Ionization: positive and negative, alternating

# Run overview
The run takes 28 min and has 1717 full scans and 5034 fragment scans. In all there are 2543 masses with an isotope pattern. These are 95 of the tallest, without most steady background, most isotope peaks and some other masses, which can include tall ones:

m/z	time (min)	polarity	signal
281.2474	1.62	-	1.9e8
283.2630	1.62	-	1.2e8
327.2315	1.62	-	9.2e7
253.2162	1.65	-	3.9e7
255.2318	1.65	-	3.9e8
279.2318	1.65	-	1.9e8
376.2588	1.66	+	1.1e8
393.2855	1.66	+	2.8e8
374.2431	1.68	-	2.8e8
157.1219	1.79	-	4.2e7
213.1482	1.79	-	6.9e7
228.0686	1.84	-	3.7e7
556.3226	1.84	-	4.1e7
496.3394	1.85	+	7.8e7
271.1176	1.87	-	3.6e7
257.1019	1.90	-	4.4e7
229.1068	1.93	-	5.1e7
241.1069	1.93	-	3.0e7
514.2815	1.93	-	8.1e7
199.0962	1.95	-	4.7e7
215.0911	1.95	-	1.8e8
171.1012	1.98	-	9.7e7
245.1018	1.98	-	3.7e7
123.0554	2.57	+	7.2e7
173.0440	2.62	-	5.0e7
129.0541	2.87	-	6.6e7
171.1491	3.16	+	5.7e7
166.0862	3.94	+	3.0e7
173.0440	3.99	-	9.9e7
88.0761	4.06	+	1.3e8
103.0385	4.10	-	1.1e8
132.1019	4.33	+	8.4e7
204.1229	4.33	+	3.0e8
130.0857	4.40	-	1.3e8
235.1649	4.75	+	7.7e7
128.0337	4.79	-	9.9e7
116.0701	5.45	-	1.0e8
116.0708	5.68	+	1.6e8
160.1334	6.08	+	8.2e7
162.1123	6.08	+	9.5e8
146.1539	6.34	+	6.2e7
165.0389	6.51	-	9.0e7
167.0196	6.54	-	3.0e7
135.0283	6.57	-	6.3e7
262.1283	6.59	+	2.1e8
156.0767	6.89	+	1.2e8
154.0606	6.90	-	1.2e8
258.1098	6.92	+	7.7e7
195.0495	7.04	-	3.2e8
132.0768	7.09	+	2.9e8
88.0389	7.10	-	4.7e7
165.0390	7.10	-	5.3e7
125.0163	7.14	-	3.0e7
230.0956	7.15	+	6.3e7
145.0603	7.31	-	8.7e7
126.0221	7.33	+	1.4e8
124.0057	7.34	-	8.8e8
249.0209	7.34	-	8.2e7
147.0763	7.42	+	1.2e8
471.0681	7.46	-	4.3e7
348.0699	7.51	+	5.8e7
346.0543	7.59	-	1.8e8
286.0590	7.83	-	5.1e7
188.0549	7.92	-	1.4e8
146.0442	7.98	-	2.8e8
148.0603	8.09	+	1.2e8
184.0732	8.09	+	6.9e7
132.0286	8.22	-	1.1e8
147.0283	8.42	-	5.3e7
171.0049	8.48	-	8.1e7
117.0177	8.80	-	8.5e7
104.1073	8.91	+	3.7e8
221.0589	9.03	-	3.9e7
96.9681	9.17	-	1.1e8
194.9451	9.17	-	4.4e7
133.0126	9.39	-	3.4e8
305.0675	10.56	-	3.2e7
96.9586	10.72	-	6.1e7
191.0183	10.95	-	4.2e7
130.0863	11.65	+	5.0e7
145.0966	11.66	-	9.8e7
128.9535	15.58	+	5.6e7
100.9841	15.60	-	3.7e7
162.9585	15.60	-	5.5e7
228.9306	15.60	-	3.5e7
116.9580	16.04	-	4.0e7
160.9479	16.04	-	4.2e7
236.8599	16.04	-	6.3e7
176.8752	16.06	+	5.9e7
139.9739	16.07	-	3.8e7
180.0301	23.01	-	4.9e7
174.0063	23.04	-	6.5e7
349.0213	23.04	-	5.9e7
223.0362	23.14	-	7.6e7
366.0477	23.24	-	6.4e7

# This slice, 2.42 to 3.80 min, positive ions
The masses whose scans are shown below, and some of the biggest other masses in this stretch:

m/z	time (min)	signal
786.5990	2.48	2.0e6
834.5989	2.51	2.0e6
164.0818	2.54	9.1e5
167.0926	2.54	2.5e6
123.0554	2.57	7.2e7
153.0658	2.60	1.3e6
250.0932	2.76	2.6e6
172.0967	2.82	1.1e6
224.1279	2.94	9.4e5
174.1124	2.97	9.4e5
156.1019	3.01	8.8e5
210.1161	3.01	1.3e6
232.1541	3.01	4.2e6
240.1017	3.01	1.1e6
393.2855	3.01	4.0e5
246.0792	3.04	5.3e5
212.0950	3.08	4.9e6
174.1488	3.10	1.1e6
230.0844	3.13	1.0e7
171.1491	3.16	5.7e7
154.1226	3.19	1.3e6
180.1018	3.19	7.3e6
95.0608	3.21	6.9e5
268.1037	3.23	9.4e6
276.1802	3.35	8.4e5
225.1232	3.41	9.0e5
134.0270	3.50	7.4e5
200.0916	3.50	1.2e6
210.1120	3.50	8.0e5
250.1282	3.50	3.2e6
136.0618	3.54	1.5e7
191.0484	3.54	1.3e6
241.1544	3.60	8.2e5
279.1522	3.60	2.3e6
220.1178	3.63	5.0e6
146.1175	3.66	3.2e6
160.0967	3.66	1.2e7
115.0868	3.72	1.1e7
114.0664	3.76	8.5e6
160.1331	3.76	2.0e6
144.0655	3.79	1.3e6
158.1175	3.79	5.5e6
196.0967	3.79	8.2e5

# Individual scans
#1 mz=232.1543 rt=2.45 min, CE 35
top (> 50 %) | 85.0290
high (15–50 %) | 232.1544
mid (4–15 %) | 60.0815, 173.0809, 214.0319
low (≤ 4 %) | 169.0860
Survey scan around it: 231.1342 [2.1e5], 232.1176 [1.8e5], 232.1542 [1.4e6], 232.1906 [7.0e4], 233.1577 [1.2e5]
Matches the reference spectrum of CAR 4:0: C11H22NO4, ion [M]+.
Assigned peaks:
60.0815 C3H10N+
85.0290 C4H5O2+
173.0809 C8H13O4+
232.1544 C11H22NO4+ precursor

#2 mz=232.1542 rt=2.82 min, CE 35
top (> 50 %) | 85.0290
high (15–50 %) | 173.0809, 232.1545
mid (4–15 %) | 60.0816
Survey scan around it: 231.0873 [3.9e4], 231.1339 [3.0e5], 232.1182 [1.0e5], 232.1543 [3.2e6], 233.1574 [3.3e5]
C11H22NO4, seen as [M]+: CAR 4:0.
Assigned peaks:
60.0816 C3H10N+
85.0290 C4H5O2+
173.0809 C8H13O4+
232.1545 C11H22NO4+ precursor

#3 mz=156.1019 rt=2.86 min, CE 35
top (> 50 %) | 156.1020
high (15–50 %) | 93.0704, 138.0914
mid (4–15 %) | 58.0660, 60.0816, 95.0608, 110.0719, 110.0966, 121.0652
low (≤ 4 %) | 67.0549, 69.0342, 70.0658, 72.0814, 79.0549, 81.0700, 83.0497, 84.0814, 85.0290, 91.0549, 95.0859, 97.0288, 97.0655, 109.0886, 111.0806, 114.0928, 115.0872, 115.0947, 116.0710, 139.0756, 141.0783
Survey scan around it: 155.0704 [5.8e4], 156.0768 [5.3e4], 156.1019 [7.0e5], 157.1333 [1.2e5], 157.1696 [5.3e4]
The ion is C8H14NO2+. (p = 0.99).
Assigned peaks:
58.0660 C3H8N+
60.0816 C3H10N+
67.0549 C5H7+
69.0342 C4H5O+
72.0814 C4H10N+
79.0549 C6H7+
83.0497 C5H7O+
84.0814 C5H10N+
85.0290 C4H5O2+
91.0549 C7H7+
93.0704 C7H9+
97.0288 C5H5O2+
97.0655 C6H9O+
110.0966 C7H12N+
111.0806 C7H11O+
121.0652 C8H9O+
138.0914 C8H12NO+
156.1020 C8H14NO2+ precursor

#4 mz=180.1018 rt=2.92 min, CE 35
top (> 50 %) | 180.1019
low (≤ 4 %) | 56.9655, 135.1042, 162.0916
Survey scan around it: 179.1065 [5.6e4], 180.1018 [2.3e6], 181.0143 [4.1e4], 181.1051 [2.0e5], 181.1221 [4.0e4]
Likely formula C10H13NO2 ([M+H]+, ion C10H14NO2+). (p = 0.72).
Assigned peaks:
162.0916 C10H12NO+
180.1019 C10H14NO2+ precursor
Candidates for C10H13NO2 [M+H]+, with the chance of each:
12% 2-(2-propan-2-yl-4-pyridinyl)acetic acid, CC(C)c1cc(CC(=O)O)ccn1
88% not listed

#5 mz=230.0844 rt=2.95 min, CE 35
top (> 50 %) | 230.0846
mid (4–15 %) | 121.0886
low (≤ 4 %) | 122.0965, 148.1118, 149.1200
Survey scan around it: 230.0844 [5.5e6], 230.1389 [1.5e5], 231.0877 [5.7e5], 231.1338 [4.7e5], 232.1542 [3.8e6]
The ion is C10H16NO3S+. (p = 0.93).
Assigned peaks:
122.0965 C8H12N+
148.1118 C10H14N+
230.0846 C10H16NO3S+ precursor

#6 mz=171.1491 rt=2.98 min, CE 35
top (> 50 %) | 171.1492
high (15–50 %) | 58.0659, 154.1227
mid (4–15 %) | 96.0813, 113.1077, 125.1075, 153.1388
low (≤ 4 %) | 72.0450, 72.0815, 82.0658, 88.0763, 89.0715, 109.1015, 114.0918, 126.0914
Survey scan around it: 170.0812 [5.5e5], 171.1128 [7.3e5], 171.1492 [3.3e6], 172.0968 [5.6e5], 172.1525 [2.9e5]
Likely formula C9H18N2O ([M+H]+, ion C9H19N2O+). (p = 0.72).
Assigned peaks:
58.0659 C3H8N+
72.0815 C4H10N+
82.0658 C5H8N+
88.0763 C4H10NO+
89.0715 C3H9N2O+
96.0813 C6H10N+
113.1077 C6H13N2+
114.0918 C6H12NO+
125.1075 C7H13N2+
126.0914 C7H12NO+
153.1388 C9H17N2+
154.1227 C9H16NO+
171.1492 C9H19N2O+ precursor

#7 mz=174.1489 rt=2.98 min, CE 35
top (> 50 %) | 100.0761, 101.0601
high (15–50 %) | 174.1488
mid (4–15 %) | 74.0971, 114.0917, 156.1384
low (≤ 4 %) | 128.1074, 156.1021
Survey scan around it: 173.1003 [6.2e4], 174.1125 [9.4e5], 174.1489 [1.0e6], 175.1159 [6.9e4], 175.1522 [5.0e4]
Likely formula C9H19NO2 ([M+H]+, ion C9H20NO2+). (p = 0.94).
Assigned peaks:
74.0971 C4H12N+
100.0761 C5H10NO+
101.0601 C5H9O2+
114.0917 C6H12NO+
156.1384 C9H18NO+
174.1488 C9H20NO2+ precursor

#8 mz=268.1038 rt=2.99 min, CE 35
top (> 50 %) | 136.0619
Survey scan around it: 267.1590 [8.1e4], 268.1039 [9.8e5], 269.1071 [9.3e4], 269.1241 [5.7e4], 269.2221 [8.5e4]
Tentative composition C10H14N5O4+. This ion alone may not settle the call. (p = 0.86).
Assigned peaks:
136.0619 C5H6N5+

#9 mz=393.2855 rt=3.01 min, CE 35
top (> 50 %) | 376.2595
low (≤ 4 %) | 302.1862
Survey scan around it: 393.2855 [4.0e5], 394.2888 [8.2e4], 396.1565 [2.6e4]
Tentatively CC(C)(C)C(=O)Nc1cc(NC(=O)C(C)(C)C)cc(NC(=O)C(C)(C)C)c1 (C21H33N3O3, [M+NH4]+). (p = 0.64). Likely class: Benzene and substituted derivatives.
Assigned peaks:
376.2595 C21H34N3O3+
Candidates for C21H33N3O3 [M+NH4]+, with the chance of each:
64% CC(C)(C)C(=O)Nc1cc(NC(=O)C(C)(C)C)cc(NC(=O)C(C)(C)C)c1
5% N-[3,5-bis(2-methylbutanoylamino)phenyl]-2-methylbutanamide, CCC(C)C(=O)Nc1cc(NC(=O)C(C)CC)cc(NC(=O)C(C)CC)c1
31% not listed

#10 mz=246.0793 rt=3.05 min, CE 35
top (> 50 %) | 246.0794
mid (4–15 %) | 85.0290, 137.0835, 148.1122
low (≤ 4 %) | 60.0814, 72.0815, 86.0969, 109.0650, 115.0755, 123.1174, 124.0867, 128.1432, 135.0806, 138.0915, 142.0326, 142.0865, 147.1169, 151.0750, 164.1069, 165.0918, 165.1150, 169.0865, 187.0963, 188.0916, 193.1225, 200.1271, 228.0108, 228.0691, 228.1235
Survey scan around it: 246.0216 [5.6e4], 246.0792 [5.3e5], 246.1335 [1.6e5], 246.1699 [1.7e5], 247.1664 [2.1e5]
Formula candidates: C10H16NO4S+ 0.67. Top candidate: [M+H]+ of C10H15NO4S. If C10H16NO4S+: assigned ions: 228.0691 C10H14NO3S+, 188.0916 C8H14NO4+, 187.0963 C9H15O4+, 169.0865 C9H13O3+, 165.0918 C10H13O2+, 164.1069 C10H14NO+, 151.0750 C9H11O2+, 148.1122 C10H14N+, 142.0865 C7H12NO2+, 142.0326 C6H8NOS+, 138.0915 C8H12NO+, 135.0806 C9H11O+, 123.1174 C9H15+, 115.0755 C6H11O2+, 109.0650 C7H9O+, 86.0969 C5H12N+, 85.0290 C4H5O2+, 60.0814 C3H10N+.

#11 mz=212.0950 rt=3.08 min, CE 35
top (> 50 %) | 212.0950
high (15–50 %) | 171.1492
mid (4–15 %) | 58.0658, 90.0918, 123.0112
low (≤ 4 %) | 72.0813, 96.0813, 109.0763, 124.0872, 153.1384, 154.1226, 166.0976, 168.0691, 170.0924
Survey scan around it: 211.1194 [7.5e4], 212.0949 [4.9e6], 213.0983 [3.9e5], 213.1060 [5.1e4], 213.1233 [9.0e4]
Tentative composition C7H18NO4S+.

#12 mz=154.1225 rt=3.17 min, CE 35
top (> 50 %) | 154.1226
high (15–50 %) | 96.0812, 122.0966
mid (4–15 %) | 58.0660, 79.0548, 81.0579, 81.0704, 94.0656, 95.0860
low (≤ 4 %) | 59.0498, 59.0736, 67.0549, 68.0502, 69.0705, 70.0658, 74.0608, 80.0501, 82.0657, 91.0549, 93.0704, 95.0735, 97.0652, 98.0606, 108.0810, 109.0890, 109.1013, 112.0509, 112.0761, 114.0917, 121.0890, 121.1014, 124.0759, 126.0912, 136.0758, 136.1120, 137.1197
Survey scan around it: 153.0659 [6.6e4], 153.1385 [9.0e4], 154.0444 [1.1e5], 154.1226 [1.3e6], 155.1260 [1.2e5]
Elutes with scan 6, and together they fit one molecule, C9H18N2O, as [M+H]+ there and [M+H-NH3]+ here. That would make the ion C9H16NO+.
Assigned peaks:
58.0660 C3H8N+
59.0498 C3H7O+
67.0549 C5H7+
68.0502 C4H6N+
69.0705 C5H9+
70.0658 C4H8N+
74.0608 C3H8NO+
79.0548 C6H7+
80.0501 C5H6N+
81.0704 C6H9+
82.0657 C5H8N+
91.0549 C7H7+
93.0704 C7H9+
94.0656 C6H8N+
95.0860 C7H11+
96.0812 C6H10N+
97.0652 C6H9O+
98.0606 C5H8NO+
108.0810 C7H10N+
109.1013 C8H13+
112.0761 C6H10NO+
114.0917 C6H12NO+
122.0966 C8H12N+
124.0759 C7H10NO+
126.0912 C7H12NO+
136.1120 C9H14N+
154.1226 C9H16NO+ precursor

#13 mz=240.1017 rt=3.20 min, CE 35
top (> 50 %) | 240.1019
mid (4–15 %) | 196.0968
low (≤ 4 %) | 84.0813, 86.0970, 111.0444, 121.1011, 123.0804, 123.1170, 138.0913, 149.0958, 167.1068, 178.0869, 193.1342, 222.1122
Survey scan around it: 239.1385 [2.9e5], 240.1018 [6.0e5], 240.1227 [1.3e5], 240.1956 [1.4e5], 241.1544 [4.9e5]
By mass alone: 86.0970 C5H12N+, 84.0813 C5H10N+. Often a marker: 86.0970 (leucine or isoleucine immonium); isomers are possible.

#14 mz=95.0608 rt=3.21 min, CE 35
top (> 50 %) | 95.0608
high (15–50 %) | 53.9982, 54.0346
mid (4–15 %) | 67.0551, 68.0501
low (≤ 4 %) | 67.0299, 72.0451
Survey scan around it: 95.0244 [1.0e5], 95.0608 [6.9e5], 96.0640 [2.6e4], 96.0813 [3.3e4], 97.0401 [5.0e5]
The ion is C5H7N2+. (p = 1.00).
Assigned peaks:
54.0346 C3H4N+
67.0299 C3H3N2+
68.0501 C4H6N+
95.0608 C5H7N2+ precursor

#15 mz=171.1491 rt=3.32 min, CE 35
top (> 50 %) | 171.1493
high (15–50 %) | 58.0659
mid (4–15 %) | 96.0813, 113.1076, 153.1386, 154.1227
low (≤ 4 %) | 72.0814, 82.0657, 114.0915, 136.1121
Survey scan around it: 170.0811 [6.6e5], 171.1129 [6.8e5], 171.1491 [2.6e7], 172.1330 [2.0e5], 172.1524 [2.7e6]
Likely formula C9H18N2O ([M+H]+, ion C9H19N2O+). (p = 0.98).
Assigned peaks:
58.0659 C3H8N+
82.0657 C5H8N+
96.0813 C6H10N+
113.1076 C6H13N2+
114.0915 C6H12NO+
136.1121 C9H14N+
153.1386 C9H17N2+
154.1227 C9H16NO+
171.1493 C9H19N2O+ precursor
Candidates for C9H18N2O [M+H]+, with the chance of each:
38% CC1(C)CC(=NO)CC(C)(C)N1
62% not listed

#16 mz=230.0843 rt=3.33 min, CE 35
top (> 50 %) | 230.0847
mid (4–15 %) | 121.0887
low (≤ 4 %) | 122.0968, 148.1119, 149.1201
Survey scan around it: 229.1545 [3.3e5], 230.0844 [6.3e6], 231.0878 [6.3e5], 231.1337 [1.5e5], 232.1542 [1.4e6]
The ion is C10H16NO3S+. (p = 0.93).
Assigned peaks:
122.0968 C8H12N+
148.1119 C10H14N+
230.0847 C10H16NO3S+ precursor

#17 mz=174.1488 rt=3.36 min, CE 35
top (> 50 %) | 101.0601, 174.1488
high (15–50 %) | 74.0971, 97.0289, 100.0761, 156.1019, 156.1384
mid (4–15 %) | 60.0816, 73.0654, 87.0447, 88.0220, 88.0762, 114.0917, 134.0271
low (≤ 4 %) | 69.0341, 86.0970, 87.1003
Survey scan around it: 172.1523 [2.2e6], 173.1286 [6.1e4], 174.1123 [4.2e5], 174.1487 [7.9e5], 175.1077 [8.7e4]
Likely formula C9H19NO2 ([M+H]+, ion C9H20NO2+). (p = 0.92).
Assigned peaks:
60.0816 C3H10N+
73.0654 C4H9O+
74.0971 C4H12N+
87.0447 C4H7O2+
88.0762 C4H10NO+
100.0761 C5H10NO+
101.0601 C5H9O2+
114.0917 C6H12NO+
156.1384 C9H18NO+
174.1488 C9H20NO2+ precursor

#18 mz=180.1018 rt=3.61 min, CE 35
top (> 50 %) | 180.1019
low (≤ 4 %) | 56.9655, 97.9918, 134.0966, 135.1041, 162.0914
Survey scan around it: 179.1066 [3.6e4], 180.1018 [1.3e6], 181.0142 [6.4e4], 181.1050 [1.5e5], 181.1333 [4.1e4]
Likely formula C10H13NO2 ([M+H]+, ion C10H14NO2+). (p = 0.84).
Assigned peaks:
134.0966 C9H12N+
162.0914 C10H12NO+
180.1019 C10H14NO2+ precursor
Candidates for C10H13NO2 [M+H]+, with the chance of each:
10% fusaric acid, CCCCc1ccc(C(=O)O)nc1
6% CCc1cnc(C)c(CC(=O)O)c1 (in silico)
4% 2-ethyl-7-hydroxy-6,7-dihydro-5H-indolizin-3-one, CCC1=CC2=CC(O)CCN2C1=O
80% not listed

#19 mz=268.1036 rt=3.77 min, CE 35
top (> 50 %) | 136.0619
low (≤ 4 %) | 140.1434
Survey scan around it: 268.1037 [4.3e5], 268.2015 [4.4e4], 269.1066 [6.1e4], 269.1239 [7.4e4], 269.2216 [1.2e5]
The ion is C10H14N5O4+. (p = 0.94).
Assigned peaks:
136.0619 C5H6N5+
Candidates for C10H13N5O4 [M+H]+, with the chance of each:
18% Adenosine, Nc1ncnc2c1ncn2C1OC(CO)C(O)C1O
5% 2-(hydroxymethyl)-5-(2-imino-1H-purin-9-yl)oxolane-3,4-diol, N=c1nc2c(c[nH]1)ncn2C1OC(CO)C(O)C1O
77% not listed

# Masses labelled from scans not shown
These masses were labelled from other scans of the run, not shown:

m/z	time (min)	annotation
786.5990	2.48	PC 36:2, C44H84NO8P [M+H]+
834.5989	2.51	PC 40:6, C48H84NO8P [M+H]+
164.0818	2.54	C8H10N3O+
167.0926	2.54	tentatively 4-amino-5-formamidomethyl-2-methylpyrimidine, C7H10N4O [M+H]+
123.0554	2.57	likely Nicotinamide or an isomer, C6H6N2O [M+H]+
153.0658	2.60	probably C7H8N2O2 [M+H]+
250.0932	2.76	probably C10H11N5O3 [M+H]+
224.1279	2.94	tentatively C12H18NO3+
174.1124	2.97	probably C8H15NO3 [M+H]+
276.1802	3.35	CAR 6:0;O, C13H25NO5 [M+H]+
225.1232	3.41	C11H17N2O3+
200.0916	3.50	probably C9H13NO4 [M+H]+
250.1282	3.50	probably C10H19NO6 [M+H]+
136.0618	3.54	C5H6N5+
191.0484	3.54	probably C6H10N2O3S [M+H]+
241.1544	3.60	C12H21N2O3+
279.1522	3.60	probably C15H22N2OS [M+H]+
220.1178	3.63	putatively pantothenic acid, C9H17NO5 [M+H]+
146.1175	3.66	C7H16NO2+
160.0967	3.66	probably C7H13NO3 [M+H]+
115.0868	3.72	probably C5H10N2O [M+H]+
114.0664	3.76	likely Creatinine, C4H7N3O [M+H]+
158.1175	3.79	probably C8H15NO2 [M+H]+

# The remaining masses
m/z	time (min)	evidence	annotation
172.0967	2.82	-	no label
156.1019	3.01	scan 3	C8H14NO2+
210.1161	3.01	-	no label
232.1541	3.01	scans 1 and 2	putatively CAR 4:0, C11H22NO4 [M]+
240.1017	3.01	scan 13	no label
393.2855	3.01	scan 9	tentatively CC(C)(C)C(=O)Nc1cc(NC(=O)C(C)(C)C)cc(NC(=O)C(C)(C)C)c1, C21H33N3O3 [M+NH4]+, usually a lab contaminant
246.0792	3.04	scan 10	no label
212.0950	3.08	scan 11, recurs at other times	tentatively C7H18NO4S+ (perhaps background, or a peak's tail)
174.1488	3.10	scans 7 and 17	probably C9H19NO2 [M+H]+
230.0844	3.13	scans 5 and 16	C10H16NO3S+
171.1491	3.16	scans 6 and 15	probably C9H18N2O [M+H]+
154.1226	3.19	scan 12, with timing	probably [M+H-NH3]+ of the molecule that gives 171.1491 (C9H18N2O)
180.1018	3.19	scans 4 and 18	probably C10H13NO2 [M+H]+
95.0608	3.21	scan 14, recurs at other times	C5H7N2+ (perhaps background, or a peak's tail)
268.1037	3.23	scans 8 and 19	tentatively C10H14N5O4+
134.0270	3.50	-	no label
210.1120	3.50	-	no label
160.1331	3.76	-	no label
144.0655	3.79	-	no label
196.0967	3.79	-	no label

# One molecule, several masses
- At 3.16 min, 2 masses probably come from one molecule, C9H18N2O: 171.1491 [M+H]+ and 154.1226 [M+H-NH3]+.